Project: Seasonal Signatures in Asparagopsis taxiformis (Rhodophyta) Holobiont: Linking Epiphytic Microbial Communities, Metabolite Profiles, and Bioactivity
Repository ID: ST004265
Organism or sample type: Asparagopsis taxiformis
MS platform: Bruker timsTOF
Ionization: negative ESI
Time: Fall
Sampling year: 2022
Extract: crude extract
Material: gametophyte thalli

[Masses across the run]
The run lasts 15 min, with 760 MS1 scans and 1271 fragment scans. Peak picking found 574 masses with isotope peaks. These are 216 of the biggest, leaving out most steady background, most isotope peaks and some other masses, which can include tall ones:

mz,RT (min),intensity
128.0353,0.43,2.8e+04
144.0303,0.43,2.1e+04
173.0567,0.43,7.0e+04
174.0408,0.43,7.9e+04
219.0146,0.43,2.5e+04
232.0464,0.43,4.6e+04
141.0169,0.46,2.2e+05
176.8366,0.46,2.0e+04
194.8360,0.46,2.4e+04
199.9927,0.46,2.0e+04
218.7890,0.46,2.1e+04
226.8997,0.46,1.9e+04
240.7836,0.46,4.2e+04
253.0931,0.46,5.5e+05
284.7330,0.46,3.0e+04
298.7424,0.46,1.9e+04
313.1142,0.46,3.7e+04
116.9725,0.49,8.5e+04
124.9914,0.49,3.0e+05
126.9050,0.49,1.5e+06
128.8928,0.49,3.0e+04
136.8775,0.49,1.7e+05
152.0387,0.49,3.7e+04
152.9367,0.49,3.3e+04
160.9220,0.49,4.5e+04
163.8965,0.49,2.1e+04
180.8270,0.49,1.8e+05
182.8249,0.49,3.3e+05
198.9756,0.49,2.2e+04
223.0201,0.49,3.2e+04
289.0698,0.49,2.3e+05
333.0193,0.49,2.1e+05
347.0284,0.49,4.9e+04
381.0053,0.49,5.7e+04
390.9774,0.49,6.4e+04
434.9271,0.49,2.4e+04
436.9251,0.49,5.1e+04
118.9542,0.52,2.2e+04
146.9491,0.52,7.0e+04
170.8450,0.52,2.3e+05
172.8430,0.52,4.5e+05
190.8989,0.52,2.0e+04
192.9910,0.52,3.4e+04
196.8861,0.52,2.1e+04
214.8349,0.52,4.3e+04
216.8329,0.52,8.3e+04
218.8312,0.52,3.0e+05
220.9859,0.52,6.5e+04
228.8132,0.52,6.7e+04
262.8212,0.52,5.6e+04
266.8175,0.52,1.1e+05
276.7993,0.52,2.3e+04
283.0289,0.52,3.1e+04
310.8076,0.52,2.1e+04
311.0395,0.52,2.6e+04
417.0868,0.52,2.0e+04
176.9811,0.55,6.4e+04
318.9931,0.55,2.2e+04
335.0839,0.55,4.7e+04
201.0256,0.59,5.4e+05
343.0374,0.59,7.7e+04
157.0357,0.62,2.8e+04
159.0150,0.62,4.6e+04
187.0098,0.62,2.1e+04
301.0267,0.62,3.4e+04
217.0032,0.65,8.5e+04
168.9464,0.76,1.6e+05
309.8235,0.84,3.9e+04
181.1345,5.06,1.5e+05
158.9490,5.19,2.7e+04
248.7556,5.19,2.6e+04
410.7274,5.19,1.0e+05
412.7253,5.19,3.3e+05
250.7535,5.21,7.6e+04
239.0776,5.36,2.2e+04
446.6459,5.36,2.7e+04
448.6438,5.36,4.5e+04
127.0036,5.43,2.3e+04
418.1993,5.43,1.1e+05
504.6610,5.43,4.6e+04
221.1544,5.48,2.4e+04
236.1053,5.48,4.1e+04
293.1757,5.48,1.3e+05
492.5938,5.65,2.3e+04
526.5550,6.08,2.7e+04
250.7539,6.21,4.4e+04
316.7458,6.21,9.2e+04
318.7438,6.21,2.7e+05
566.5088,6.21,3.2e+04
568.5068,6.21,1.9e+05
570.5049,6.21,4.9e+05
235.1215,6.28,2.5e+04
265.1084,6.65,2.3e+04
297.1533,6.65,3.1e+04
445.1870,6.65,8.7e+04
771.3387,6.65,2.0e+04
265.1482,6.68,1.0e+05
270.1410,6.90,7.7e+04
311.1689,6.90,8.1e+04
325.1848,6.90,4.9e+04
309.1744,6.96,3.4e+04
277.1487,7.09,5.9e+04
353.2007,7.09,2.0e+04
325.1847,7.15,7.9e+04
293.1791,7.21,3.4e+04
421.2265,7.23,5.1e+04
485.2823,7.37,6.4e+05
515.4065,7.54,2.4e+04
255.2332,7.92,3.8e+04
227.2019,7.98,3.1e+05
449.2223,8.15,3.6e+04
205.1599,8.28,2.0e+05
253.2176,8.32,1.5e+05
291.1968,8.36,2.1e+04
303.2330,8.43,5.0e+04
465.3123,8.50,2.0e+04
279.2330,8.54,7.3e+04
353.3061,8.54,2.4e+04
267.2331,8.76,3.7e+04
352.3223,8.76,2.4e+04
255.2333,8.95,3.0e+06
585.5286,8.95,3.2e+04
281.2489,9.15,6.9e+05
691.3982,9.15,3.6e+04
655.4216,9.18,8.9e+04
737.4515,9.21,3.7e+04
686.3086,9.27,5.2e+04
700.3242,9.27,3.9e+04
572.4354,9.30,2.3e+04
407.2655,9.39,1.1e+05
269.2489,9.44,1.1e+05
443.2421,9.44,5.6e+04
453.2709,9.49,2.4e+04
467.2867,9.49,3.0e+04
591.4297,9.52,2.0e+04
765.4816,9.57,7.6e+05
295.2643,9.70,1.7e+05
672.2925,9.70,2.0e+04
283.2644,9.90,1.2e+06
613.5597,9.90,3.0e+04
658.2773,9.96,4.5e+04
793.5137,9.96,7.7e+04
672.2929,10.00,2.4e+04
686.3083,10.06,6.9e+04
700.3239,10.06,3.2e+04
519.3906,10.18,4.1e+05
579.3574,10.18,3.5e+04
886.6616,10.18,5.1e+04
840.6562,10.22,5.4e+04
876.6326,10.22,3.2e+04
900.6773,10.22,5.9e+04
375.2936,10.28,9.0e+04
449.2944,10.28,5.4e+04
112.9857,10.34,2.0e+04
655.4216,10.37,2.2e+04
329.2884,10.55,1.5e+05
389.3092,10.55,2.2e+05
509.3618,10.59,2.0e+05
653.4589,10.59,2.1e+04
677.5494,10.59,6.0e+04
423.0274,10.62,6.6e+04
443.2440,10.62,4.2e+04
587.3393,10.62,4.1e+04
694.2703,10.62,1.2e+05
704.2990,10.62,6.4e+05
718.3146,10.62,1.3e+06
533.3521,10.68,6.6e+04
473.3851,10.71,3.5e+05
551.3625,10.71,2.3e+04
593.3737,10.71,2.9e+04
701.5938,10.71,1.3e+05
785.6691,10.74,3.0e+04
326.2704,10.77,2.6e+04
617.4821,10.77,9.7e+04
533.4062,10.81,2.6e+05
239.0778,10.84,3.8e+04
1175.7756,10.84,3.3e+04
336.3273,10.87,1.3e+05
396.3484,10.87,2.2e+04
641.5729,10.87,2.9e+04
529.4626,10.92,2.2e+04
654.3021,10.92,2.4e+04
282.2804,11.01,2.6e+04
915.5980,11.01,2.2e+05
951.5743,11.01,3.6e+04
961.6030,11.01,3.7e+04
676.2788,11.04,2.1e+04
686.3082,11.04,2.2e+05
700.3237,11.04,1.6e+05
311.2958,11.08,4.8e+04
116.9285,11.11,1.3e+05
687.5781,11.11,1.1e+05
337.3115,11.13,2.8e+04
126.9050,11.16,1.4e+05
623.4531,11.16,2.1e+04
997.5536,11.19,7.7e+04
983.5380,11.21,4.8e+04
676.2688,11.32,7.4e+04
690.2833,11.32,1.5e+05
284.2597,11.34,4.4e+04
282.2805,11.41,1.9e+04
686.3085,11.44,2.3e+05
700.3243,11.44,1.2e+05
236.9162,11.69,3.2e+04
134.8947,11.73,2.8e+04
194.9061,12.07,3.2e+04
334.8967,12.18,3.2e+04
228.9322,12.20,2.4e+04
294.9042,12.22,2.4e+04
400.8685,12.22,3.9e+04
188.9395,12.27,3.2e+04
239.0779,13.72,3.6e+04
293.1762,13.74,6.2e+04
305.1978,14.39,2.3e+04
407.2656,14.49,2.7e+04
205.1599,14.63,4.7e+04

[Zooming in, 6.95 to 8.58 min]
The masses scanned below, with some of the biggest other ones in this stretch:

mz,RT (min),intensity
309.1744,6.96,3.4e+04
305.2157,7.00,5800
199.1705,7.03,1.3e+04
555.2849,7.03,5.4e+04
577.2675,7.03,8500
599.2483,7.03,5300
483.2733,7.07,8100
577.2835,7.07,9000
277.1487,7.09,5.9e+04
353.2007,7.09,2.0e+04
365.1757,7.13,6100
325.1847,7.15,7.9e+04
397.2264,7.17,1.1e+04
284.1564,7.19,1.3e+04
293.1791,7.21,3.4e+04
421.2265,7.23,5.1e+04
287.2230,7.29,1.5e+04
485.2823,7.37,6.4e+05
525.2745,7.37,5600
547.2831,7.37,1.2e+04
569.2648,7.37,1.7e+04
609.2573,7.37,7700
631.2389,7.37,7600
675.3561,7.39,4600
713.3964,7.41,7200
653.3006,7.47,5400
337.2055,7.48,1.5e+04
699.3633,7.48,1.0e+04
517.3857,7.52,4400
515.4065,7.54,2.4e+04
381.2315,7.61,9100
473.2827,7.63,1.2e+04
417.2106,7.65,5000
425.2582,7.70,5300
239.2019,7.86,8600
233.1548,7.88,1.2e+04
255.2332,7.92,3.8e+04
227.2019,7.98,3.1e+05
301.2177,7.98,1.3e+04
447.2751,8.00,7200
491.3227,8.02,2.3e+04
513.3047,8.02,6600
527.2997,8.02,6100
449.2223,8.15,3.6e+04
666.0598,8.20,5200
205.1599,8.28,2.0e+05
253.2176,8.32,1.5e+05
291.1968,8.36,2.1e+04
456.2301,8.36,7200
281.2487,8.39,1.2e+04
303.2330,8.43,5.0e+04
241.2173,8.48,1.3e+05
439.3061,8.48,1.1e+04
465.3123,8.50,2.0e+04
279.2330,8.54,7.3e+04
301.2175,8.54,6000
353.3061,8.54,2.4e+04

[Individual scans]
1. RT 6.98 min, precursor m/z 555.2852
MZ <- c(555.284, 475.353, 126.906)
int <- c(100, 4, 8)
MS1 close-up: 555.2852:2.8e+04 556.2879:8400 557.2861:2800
Best ion formula, uncertain: C25H47O11S-. This scan alone may not settle the call.

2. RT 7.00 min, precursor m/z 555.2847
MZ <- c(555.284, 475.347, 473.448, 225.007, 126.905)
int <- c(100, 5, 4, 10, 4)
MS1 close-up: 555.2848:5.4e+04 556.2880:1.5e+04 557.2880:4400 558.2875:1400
Best ion formula, uncertain: C25H47O11S-. This scan alone may not settle the call.

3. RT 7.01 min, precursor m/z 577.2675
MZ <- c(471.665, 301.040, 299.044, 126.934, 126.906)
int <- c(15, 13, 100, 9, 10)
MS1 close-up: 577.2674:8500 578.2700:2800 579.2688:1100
Tentatively the lipid SQMG 16:0 (C25H48O11S, [M+Na-2H]-). This ion alone may not settle the call. Estimated probability 0.67.
Peak formulas, by exact mass:
299.044: C9H15O9S-

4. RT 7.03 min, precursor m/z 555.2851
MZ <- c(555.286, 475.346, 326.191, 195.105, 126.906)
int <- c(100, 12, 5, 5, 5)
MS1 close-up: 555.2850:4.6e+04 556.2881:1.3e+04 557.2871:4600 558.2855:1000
Comes out with scan 3, and together they fit one molecule, C25H48O11S, as [M+Na-2H]- there and [M-H]- here. The ion is then C25H47O11S-.

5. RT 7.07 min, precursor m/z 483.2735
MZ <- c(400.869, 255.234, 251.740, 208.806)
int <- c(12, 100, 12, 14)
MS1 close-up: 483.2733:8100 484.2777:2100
Best ion formula, uncertain: C22H44O9P-.

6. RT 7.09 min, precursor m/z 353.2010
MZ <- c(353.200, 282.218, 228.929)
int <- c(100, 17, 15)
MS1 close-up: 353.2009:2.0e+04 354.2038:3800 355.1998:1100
Best ion formula, uncertain: C16H33O6S-. This ion alone may not settle the call.

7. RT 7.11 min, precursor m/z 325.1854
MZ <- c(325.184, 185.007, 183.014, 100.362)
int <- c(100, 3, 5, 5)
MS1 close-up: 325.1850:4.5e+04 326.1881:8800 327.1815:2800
The ion is C18H29O3S-. This scan alone may not settle the call.

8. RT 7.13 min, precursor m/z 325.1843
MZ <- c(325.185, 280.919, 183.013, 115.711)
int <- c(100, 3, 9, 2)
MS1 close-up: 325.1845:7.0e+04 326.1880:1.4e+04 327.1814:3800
C18H29O3S-; most likely C18H30O3S as [M-H]-. No structure assigned. Estimated probability 0.93. Likely class: Benzene and substituted derivatives. This scan alone may not settle the call.
Peak formulas, by exact mass:
183.013: C8H7O3S-
325.185: C18H29O3S- (precursor)
Possible structures for C18H30O3S [M-H]- (probability):
4-dodecan-3-ylbenzenesulfonic acid, CCCCCCCCCC(CC)c1ccc(S(=O)(=O)O)cc1 (0.16)
4-dodecan-6-ylbenzenesulfonic acid, CCCCCCC(CCCCC)c1ccc(S(=O)(=O)O)cc1 (0.11)
4-dodecan-2-ylbenzenesulfonic acid, CCCCCCCCCCC(C)c1ccc(S(=O)(=O)O)cc1 (0.06)
Dodecylbenzenesulfonic acid, CCCCCCCCCCCCc1ccc(S(=O)(=O)O)cc1 (0.05)
something else (0.62)

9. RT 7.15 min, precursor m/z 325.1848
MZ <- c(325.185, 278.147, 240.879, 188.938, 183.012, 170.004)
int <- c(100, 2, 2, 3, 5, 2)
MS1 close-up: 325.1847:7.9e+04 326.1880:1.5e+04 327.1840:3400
Likely Dodecylbenzenesulfonic acid, CCCCCCCCCCCCc1ccc(S(=O)(=O)O)cc1 or a close isomer (C18H30O3S, [M-H]-).

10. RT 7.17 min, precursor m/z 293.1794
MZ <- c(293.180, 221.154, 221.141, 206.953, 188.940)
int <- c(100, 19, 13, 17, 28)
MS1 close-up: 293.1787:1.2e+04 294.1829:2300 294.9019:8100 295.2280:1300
The ion is C14H29O4S-. This scan alone may not settle the call.

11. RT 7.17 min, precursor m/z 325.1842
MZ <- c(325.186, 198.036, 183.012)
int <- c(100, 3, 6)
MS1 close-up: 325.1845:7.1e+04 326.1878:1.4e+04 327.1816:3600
[M-H]- of C18H30O3S; a weak lead is Dodecylbenzenesulfonic acid, CCCCCCCCCCCCc1ccc(S(=O)(=O)O)cc1 or something close to it. Estimated probability 0.60. Likely class: Benzene and substituted derivatives. This scan alone may not settle the call.
Peak formulas, by exact mass:
183.012: C8H7O3S-
198.036: C9H10O3S-•
325.186: C18H29O3S- (precursor)
Possible structures for C18H30O3S [M-H]- (probability):
Dodecylbenzenesulfonic acid, CCCCCCCCCCCCc1ccc(S(=O)(=O)O)cc1 (0.30)
4-dodecan-3-ylbenzenesulfonic acid, CCCCCCCCCC(CC)c1ccc(S(=O)(=O)O)cc1 (0.08)
2-dodecylbenzenesulfonic acid, CCCCCCCCCCCCc1ccccc1S(=O)(=O)O (0.05)
4-(4,6,8-trimethylnonan-2-yl)benzenesulfonic acid, CC(C)CC(C)CC(C)CC(C)c1ccc(S(=O)(=O)O)cc1 (0.04)
something else (0.53)

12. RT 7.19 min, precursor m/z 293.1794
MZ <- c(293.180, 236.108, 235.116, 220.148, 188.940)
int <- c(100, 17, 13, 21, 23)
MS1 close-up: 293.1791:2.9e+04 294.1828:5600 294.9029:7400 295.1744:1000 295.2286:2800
The ion is C14H29O4S-. This scan alone may not settle the call.

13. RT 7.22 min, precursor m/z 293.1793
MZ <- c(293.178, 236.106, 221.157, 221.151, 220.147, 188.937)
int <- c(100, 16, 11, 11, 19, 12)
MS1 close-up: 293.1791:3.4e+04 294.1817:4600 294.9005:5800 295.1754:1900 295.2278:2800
C14H29O4S-; most likely C14H30O4S as [M-H]-. No structure assigned.

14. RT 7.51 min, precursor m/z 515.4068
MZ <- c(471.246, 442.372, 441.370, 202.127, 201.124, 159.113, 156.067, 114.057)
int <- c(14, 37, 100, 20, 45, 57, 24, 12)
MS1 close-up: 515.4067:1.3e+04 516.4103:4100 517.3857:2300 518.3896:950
Unassigned.

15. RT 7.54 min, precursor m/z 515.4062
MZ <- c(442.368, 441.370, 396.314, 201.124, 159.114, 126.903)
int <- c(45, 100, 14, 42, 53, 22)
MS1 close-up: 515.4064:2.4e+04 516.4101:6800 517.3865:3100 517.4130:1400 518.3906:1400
Formula candidates: C28H55N2O6-, score 0.80. Assuming C28H55N2O6-: assigned product ions: 441.370 C25H49N2O4-, 201.124 C9H17N2O3-, 159.114 C7H15N2O2-.

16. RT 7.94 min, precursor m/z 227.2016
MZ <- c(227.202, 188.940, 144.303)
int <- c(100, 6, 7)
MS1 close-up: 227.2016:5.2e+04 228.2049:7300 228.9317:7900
The ion is C14H27O2-. This scan alone may not settle the call.

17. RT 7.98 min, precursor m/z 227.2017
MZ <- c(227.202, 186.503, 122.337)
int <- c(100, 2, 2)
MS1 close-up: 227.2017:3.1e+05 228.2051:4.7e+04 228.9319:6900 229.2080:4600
The ion is C14H27O2-. This scan alone may not settle the call.

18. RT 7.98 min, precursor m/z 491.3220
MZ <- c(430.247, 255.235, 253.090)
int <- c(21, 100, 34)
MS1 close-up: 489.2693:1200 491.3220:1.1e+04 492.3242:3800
Best ion formula, uncertain: C25H47O9-. This scan alone may not settle the call.

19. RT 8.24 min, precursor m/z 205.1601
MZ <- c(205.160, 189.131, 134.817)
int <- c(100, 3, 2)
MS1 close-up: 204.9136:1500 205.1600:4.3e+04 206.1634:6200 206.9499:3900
The ion is C14H21O-. This scan alone may not settle the call.

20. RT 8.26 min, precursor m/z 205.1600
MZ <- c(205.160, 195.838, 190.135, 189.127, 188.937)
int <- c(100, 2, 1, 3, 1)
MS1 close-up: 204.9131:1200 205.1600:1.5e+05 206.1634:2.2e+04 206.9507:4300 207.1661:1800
The ion is C14H21O-. This scan alone may not settle the call.

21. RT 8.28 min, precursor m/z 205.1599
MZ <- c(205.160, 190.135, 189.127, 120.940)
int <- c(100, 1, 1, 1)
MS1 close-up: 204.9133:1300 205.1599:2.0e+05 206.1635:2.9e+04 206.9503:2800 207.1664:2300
The ion is C14H21O-. This scan alone may not settle the call.

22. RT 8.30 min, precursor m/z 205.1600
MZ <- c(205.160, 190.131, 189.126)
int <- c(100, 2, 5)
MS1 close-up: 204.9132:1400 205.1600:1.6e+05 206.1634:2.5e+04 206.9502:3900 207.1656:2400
The ion is C14H21O-. This scan alone may not settle the call.

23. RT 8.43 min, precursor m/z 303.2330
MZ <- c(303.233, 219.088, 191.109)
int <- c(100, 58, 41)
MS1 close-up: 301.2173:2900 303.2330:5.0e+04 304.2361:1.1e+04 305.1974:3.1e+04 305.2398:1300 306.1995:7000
The ion is C20H31O2-. This scan alone may not settle the call.

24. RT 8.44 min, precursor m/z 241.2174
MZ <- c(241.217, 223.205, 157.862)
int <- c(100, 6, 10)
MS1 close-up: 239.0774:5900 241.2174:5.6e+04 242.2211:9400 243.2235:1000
The ion is C15H29O2-. This scan alone may not settle the call.

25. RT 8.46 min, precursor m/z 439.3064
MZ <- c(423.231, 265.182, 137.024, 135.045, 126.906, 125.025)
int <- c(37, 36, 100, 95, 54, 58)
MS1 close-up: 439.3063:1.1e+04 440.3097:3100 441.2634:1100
Best ion formula, uncertain: C25H43O6-. This scan alone may not settle the call. Estimated probability 0.89.
Peak formulas, by exact mass:
125.025: C6H5O3-
135.045: C8H7O2-
137.024: C7H5O3-

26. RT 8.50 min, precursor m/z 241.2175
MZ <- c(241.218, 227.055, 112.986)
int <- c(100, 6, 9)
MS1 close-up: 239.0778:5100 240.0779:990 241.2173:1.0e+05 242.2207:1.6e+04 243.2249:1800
The ion is C15H29O2-. This scan alone may not settle the call.

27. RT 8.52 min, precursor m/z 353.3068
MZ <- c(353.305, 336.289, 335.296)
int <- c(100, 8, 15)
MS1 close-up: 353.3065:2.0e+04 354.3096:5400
C22H41O3-; most likely C22H42O3 as [M-H]-. No structure assigned. This scan alone may not settle the call. Estimated probability 0.74.
Peak formulas, by exact mass:
335.296: C22H39O2- (H2O lost)
353.305: C22H41O3- (precursor)

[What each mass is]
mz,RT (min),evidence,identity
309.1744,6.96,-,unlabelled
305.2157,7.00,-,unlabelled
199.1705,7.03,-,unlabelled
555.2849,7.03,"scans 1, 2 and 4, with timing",probably [M-H]- of the molecule that gives 577.2675 (tentatively SQMG 16:0)
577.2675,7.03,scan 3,"tentatively SQMG 16:0, C25H48O11S [M+Na-2H]-"
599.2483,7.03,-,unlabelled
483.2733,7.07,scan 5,tentatively C22H44O9P-
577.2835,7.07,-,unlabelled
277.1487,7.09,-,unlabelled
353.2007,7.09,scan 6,tentatively C16H33O6S-
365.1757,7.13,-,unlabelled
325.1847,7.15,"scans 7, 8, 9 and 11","likely Dodecylbenzenesulfonic acid or an isomer, C18H30O3S [M-H]-, usually a lab contaminant"
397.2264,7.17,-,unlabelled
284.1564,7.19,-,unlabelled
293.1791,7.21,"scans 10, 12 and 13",probably C14H30O4S [M-H]-
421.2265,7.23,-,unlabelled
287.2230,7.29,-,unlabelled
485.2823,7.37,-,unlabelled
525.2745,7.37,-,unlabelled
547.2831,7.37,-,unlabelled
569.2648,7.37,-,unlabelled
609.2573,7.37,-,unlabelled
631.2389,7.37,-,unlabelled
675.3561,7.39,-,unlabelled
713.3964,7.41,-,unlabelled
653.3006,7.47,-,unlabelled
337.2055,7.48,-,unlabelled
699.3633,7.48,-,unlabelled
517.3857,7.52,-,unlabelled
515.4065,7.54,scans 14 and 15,unlabelled
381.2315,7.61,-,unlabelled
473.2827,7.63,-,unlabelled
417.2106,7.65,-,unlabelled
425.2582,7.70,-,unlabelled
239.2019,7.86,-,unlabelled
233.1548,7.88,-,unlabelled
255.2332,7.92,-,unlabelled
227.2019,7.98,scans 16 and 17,probably C14H27O2-
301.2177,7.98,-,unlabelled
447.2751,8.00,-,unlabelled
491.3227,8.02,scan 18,"tentatively C25H47O9-, which with 527.2997 and 513.3047 fits [M-H]- of C25H48O9"
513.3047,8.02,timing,probably [M+Na-2H]- of the molecule that gives 491.3227 (tentatively C25H48O9)
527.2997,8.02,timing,probably [M+Cl]- of the molecule that gives 491.3227 (tentatively C25H48O9)
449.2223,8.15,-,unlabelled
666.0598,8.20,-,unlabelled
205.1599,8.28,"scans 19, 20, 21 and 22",probably C14H21O-
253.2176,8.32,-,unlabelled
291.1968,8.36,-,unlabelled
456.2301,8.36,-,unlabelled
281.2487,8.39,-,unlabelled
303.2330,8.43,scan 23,probably C20H31O2-
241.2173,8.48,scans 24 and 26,probably C15H29O2-
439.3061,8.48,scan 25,tentatively C25H43O6-
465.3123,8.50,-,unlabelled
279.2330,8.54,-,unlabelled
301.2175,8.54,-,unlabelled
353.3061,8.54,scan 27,probably C22H42O3 [M-H]-

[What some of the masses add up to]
- At 7.03 min, 2 masses probably come from one molecule, tentatively SQMG 16:0 (C25H48O11S): 577.2675 [M+Na-2H]- and 555.2849 [M-H]-.
- At 8.02 min, 3 masses probably come from one molecule, C25H48O9: 491.3227 [M-H]-, 527.2997 [M+Cl]- and 513.3047 [M+Na-2H]-.